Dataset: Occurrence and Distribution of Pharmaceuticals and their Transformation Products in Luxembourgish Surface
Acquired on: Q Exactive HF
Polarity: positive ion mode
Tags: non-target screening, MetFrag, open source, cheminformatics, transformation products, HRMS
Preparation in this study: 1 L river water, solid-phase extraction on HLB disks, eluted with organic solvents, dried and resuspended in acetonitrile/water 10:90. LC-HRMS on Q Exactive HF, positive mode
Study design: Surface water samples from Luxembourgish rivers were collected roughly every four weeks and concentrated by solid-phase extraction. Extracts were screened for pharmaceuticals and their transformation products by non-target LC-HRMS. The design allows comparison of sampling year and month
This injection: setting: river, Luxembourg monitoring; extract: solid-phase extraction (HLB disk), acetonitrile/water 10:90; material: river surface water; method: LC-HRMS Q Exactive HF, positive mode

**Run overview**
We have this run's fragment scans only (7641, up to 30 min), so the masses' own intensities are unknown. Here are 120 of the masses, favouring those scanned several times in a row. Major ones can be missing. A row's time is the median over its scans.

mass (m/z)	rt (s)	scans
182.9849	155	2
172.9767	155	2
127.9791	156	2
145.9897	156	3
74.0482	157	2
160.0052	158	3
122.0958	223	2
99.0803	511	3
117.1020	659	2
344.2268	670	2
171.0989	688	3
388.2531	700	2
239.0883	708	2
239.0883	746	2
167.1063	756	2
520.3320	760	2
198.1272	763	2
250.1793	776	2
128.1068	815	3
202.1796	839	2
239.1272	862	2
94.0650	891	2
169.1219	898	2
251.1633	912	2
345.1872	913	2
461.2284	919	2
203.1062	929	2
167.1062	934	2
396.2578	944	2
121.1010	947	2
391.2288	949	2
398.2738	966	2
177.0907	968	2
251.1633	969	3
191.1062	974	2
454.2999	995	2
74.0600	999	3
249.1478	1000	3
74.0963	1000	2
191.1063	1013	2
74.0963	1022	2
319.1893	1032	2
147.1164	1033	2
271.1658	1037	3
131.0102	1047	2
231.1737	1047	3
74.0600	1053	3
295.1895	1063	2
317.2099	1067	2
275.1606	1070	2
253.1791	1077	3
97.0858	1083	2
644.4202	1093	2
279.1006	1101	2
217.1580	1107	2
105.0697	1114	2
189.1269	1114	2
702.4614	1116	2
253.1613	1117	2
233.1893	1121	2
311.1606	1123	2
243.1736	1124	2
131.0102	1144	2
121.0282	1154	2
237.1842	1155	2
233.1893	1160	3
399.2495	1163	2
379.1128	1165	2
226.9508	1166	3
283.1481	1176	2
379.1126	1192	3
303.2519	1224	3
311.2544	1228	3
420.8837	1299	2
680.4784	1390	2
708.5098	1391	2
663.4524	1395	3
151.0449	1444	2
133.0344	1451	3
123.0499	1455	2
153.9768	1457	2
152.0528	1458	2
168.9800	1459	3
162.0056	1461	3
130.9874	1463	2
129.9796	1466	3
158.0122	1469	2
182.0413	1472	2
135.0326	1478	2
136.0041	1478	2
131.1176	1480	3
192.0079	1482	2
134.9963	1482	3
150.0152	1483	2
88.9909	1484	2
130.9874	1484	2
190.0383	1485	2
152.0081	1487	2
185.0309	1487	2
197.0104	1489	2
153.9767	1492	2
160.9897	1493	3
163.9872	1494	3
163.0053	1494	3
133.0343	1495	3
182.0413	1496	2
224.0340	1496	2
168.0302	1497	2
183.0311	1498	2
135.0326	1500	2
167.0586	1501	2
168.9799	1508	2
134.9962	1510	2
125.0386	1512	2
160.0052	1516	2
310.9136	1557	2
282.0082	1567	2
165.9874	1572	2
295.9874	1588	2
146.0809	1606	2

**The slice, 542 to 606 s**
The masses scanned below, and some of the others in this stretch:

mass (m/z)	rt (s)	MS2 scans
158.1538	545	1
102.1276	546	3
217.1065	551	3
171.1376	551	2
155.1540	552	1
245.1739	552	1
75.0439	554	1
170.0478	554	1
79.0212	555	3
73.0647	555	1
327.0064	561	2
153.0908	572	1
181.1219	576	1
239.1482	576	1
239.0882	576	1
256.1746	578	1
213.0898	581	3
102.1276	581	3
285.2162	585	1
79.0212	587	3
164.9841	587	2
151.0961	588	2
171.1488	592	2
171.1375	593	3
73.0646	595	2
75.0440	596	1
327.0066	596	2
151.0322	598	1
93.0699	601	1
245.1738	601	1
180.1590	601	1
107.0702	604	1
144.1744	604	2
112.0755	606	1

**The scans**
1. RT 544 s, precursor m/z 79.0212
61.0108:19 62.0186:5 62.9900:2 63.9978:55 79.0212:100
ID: Dimethyl sulfoxide, C[S+](C)[O-]; C2H6OS, [M+H]+. No standard was run.
Possible structures for C2H6OS [M+H]+ (probability): 90% Dimethyl sulfoxide, C[S+](C)[O-]; 10% none of these
Peak assignments: 61.0108 C2H5S+ loss of H2O; 79.0212 C2H7OS+ precursor

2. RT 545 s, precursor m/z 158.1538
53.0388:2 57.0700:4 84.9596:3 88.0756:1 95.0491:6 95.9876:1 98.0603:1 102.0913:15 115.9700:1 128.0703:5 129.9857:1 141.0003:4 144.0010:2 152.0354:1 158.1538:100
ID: Best ion formula, uncertain: C9H20NO+.

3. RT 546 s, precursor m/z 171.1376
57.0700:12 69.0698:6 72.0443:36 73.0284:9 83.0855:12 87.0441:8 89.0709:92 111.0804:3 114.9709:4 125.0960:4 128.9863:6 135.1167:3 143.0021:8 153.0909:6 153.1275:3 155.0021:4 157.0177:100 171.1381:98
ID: C10H19O2+; most likely C10H18O2 as [M+H]+. No structure assigned.

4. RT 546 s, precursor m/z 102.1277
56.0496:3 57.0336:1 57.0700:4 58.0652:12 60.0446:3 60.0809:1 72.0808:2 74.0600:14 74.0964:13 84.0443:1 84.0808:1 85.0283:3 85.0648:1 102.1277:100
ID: Composition C6H16N+; not identified further. Likely class: Organonitrogen compounds.
Peak assignments: 57.0700 C4H9+ loss of C2H7N; 58.0652 C3H8N+ loss of C3H8; 60.0809 C3H10N+ loss of C3H6; 72.0808 C4H10N+ loss of C2H6; 74.0964 C4H12N+ loss of C2H4; 102.1277 C6H16N+ precursor

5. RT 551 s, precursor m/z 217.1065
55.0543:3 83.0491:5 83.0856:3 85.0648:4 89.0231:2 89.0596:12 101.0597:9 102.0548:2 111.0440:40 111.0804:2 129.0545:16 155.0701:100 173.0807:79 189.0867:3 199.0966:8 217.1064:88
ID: Tentatively Lactone G (AA-DEG), O=C1CCCCC(=O)OCCOCCO1 or a related isomer (C10H16O5, [M+H]+).
Possible structures for C10H16O5 [M+H]+ (probability): 47% Lactone G (AA-DEG), O=C1CCCCC(=O)OCCOCCO1; 53% none of these
Peak assignments: 83.0491 C5H7O+; 85.0648 C5H9O+; 89.0596 C4H9O2+; 101.0597 C5H9O2+; 111.0440 C6H7O2+; 129.0545 C6H9O3+ loss of C4H8O2; 155.0701 C8H11O3+ loss of C2H6O2; 173.0807 C8H13O4+ loss of C2H4O; 199.0966 C10H15O4+ loss of H2O; 217.1064 C10H17O5+ precursor

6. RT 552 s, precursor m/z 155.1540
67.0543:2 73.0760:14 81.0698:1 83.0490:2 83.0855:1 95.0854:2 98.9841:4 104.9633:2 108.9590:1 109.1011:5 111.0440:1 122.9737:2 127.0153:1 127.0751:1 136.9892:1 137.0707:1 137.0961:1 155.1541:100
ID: Best ion formula, uncertain: C9H19N2+. The call may need more than this one scan.
Peak assignments: 67.0543 C5H7+ loss of C4H12N2; 73.0760 C3H9N2+ loss of C6H10; 81.0698 C6H9+ loss of C3H10N2; 83.0855 C6H11+ loss of C3H8N2; 95.0854 C7H11+ loss of C2H8N2; 109.1011 C8H13+ loss of CH6N2; 155.1541 C9H19N2+ precursor

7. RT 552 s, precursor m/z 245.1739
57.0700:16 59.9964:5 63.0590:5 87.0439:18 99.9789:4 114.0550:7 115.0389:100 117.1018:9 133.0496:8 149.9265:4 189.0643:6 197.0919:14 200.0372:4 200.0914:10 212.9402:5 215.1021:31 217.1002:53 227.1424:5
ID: C13H25O4+; most likely C13H24O4 as [M+H]+. No structure assigned. Likely class: Fatty Acyls. A better scan would help confirm this.
Peak assignments: 57.0700 C4H9+; 87.0439 C4H7O2+; 115.0389 C5H7O3+; 133.0496 C5H9O4+

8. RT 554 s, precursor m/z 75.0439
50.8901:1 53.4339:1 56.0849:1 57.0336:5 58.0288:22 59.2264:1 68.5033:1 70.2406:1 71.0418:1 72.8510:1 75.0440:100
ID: C3H7O2+; most likely C3H6O2 as [M+H]+. No structure assigned.

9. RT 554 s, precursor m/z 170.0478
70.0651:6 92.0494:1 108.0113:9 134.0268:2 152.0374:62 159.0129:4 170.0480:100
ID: [M+H]+ of C4H11NO4S; best candidate, uncertain: 2-(2-hydroxyethylamino)ethanesulfonic acid, O=S(=O)(O)CCNCCO. Likely class: Organic sulfonic acids and derivatives.
Possible structures for C4H11NO4S [M+H]+ (probability): 58% 2-(2-hydroxyethylamino)ethanesulfonic acid, O=S(=O)(O)CCNCCO; 42% none of these
Peak assignments: 70.0651 C4H8N+; 108.0113 C2H6NO2S+ loss of C2H6O2; 152.0374 C4H10NO3S+ loss of H2O; 170.0480 C4H12NO4S+ precursor

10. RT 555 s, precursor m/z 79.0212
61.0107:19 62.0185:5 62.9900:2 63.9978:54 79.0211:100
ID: Dimethyl sulfoxide, C[S+](C)[O-]; C2H6OS, [M+H]+. No standard was run.
Possible structures for C2H6OS [M+H]+ (probability): 90% Dimethyl sulfoxide, C[S+](C)[O-]; 10% none of these
Peak assignments: 61.0107 C2H5S+ loss of H2O; 79.0211 C2H7OS+ precursor

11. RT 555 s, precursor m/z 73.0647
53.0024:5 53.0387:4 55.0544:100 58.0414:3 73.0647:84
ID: C4H9O+; most likely C4H8O as [M+H]+. No structure assigned. Likely class: Organooxygen compounds.
Possible structures for C4H8O [M+H]+ (probability): 47% Butanone, CCC(C)=O; 11% 2-methylpropanal, CC(C)C=O; 42% none of these
Peak assignments: 55.0544 C4H7+ loss of H2O; 73.0647 C4H9O+ precursor

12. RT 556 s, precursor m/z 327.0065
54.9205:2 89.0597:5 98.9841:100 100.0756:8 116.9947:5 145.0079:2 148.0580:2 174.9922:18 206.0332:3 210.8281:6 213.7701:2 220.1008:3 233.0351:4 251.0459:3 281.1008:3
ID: Best ion formula, uncertain: C9H19Cl3O4P+. The call may need more than this one scan.

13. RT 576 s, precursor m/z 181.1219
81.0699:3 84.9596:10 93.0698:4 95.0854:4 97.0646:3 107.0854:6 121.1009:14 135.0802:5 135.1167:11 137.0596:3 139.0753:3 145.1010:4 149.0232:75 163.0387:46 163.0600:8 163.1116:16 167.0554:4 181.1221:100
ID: Composition C11H17O2+; not identified further.

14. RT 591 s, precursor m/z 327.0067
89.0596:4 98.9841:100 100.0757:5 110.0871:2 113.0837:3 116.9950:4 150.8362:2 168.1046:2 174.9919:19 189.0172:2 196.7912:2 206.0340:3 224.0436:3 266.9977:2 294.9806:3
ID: Best ion formula, uncertain: C9H19Cl3O4P+. The call may need more than this one scan.

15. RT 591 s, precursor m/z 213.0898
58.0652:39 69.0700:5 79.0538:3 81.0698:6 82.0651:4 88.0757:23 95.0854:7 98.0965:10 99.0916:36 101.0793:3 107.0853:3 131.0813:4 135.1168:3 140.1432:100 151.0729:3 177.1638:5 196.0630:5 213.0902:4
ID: By mass alone: 99.0916 C5H11N2+, 98.0965 C6H12N+, 95.0854 C7H11+, 88.0757 C4H10NO+, 81.0698 C6H9+, 58.0652 C3H8N+. Formula: undetermined. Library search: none.

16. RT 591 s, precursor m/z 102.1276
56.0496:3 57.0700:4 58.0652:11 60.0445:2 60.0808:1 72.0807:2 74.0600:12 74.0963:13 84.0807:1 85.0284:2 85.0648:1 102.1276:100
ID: [M+H]+ of C6H15N; best candidate, uncertain: Triethylamine, CCN(CC)CC. Likely class: Organonitrogen compounds.
Possible structures for C6H15N [M+H]+ (probability): 56% Triethylamine, CCN(CC)CC; 44% none of these
Peak assignments: 57.0700 C4H9+ loss of C2H7N; 58.0652 C3H8N+ loss of C3H8; 60.0808 C3H10N+ loss of C3H6; 72.0807 C4H10N+ loss of C2H6; 74.0963 C4H12N+ loss of C2H4; 102.1276 C6H16N+ precursor

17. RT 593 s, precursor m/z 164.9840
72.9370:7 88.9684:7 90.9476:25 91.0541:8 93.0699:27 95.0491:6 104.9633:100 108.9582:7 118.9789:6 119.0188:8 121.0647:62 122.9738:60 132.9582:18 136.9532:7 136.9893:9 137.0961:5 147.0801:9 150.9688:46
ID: Reads as iron adduct ion (FeC3H9O4+).

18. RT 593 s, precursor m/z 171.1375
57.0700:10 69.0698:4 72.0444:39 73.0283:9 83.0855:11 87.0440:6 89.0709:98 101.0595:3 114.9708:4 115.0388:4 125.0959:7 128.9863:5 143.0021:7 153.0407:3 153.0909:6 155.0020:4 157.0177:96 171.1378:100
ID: C10H19O2+; most likely C10H18O2 as [M+H]+. No structure assigned.

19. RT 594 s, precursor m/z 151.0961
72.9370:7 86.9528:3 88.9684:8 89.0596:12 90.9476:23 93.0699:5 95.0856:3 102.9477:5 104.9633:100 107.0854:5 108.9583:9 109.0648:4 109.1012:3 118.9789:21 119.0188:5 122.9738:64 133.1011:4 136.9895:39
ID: C6H15O4+; most likely C6H14O4 as [M+H]+. No structure assigned. Much of the strong signal is not assigned to this ion.

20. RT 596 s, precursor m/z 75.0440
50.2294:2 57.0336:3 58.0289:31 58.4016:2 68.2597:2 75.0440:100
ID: C3H7O2+; most likely C3H6O2 as [M+H]+. No structure assigned.

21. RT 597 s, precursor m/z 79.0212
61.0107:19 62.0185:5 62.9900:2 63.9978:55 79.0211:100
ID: Dimethyl sulfoxide, C[S+](C)[O-]; C2H6OS, [M+H]+. No standard was run.
Possible structures for C2H6OS [M+H]+ (probability): 90% Dimethyl sulfoxide, C[S+](C)[O-]; 10% none of these
Peak assignments: 61.0107 C2H5S+ loss of H2O; 79.0211 C2H7OS+ precursor

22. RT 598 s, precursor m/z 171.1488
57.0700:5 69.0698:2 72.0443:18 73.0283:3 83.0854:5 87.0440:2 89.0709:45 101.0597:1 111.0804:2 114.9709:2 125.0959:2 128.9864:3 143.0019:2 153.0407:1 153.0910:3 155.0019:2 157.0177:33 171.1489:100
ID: Tentatively 3-Cyclohexyl-1,1-dimethylurea, CN(C)C(=O)NC1CCCCC1 or a related isomer (C9H18N2O, [M+H]+).
Possible structures for C9H18N2O [M+H]+ (probability): 29% 3-Cyclohexyl-1,1-dimethylurea, CN(C)C(=O)NC1CCCCC1; 71% none of these
Peak assignments: 57.0700 C4H9+; 72.0443 C3H6NO+ loss of C6H13N; 83.0854 C6H11+ loss of C3H8N2O; 89.0709 C3H9N2O+ loss of C6H10; 125.0959 C8H13O+ loss of CH6N2; 171.1489 C9H19N2O+ precursor

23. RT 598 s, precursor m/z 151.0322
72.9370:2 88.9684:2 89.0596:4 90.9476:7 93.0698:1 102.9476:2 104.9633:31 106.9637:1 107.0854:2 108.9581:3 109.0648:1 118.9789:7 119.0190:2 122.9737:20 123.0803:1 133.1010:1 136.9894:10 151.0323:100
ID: Reads as inorganic or metal-containing ion.

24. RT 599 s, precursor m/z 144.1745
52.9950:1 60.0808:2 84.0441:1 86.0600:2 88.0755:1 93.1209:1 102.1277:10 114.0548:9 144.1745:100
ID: [M+H]+ of C9H21N, probably Tripropylamine, CCCN(CCC)CCC.

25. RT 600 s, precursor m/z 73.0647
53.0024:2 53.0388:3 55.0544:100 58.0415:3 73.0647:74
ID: C4H9O+; most likely C4H8O as [M+H]+. No structure assigned. Likely class: Organooxygen compounds.
Possible structures for C4H8O [M+H]+ (probability): 47% Butanone, CCC(C)=O; 11% 2-methylpropanal, CC(C)C=O; 42% none of these
Peak assignments: 55.0544 C4H7+ loss of H2O; 73.0647 C4H9O+ precursor

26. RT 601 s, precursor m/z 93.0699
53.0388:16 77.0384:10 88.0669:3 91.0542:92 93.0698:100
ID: Composition C7H9+; not identified further.

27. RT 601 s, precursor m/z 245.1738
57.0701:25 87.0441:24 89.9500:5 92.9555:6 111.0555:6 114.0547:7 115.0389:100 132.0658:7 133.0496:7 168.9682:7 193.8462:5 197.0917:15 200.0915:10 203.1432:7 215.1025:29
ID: Best ion formula, uncertain: C13H25O4+.
Peak assignments: 57.0701 C4H9+; 87.0441 C4H7O2+; 115.0389 C5H7O3+; 133.0496 C5H9O4+

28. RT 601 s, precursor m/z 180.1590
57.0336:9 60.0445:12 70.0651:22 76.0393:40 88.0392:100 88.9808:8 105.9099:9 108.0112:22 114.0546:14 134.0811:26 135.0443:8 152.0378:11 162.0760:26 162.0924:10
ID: Formula: undetermined. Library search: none.

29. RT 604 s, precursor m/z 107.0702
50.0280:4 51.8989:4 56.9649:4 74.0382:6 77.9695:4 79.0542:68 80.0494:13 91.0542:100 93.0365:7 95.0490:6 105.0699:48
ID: Best ion formula, uncertain: C4H11O3+. The call may need more than this one scan. Much of the strong signal is not assigned to this ion.

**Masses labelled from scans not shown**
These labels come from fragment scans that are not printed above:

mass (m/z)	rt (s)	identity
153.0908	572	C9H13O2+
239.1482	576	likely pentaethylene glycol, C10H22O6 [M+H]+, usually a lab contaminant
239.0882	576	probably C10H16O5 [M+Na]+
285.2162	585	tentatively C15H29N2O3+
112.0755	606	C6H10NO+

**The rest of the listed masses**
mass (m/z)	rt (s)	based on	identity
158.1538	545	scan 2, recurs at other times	tentatively C9H20NO+ (perhaps background, or a peak's tail)
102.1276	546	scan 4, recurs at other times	C6H16N+ (perhaps background, or a peak's tail)
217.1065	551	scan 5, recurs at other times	tentatively Lactone G (AA-DEG) or an isomer, C10H16O5 [M+H]+, usually a lab contaminant (perhaps background, or a peak's tail)
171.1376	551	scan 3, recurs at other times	probably C10H18O2 [M+H]+ (perhaps background, or a peak's tail)
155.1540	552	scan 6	tentatively C9H19N2+
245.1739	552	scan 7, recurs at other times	probably C13H24O4 [M+H]+ (perhaps background, or a peak's tail)
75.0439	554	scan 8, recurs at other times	probably C3H6O2 [M+H]+ (perhaps background, or a peak's tail)
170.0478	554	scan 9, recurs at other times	tentatively 2-(2-hydroxyethylamino)ethanesulfonic acid, C4H11NO4S [M+H]+ (perhaps background, or a peak's tail)
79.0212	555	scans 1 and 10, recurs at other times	Dimethyl sulfoxide, C2H6OS [M+H]+, usually a lab contaminant (perhaps background, or a peak's tail)
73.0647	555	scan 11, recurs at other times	probably C4H8O [M+H]+ (perhaps background, or a peak's tail)
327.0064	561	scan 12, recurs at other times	tentatively C9H19Cl3O4P+ (perhaps background, or a peak's tail)
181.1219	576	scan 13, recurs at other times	probably C11H17O2+ (perhaps background, or a peak's tail)
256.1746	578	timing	probably [M+NH4]+ of the molecule that gives 239.1482 (likely pentaethylene glycol), usually a lab contaminant
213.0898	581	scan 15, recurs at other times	unknown (perhaps background, or a peak's tail)
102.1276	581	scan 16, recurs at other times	tentatively Triethylamine, C6H15N [M+H]+, usually a lab contaminant (perhaps background, or a peak's tail)
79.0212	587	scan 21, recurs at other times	Dimethyl sulfoxide, C2H6OS [M+H]+, usually a lab contaminant (perhaps background, or a peak's tail)
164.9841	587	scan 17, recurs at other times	probably an iron adduct ion (perhaps background, or a peak's tail)
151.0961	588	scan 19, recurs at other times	probably C6H14O4 [M+H]+ (the spectrum may be mixed) (perhaps background, or a peak's tail)
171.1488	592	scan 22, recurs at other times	tentatively 3-Cyclohexyl-1,1-dimethylurea or an isomer, C9H18N2O [M+H]+ (perhaps background, or a peak's tail)
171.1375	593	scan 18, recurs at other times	probably C10H18O2 [M+H]+ (perhaps background, or a peak's tail)
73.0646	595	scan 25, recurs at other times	probably C4H8O [M+H]+ (perhaps background, or a peak's tail)
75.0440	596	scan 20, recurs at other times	probably C3H6O2 [M+H]+ (perhaps background, or a peak's tail)
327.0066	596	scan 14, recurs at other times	tentatively C9H19Cl3O4P+ (perhaps background, or a peak's tail)
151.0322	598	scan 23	probably an inorganic or metal-containing ion
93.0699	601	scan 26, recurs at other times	probably C7H9+ (perhaps background, or a peak's tail)
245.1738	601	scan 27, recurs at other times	tentatively C13H25O4+ (perhaps background, or a peak's tail)
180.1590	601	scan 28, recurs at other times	unknown (perhaps background, or a peak's tail)
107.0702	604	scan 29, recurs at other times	tentatively C4H11O3+ (the spectrum may be mixed) (perhaps background, or a peak's tail)
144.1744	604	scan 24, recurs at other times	likely Tripropylamine, C9H21N [M+H]+, usually a lab contaminant (perhaps background, or a peak's tail)

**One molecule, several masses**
- At 576 s, 2 masses probably come from one molecule, likely pentaethylene glycol (C10H22O6), usually a lab contaminant: 239.1482 [M+H]+ and 256.1746 [M+NH4]+.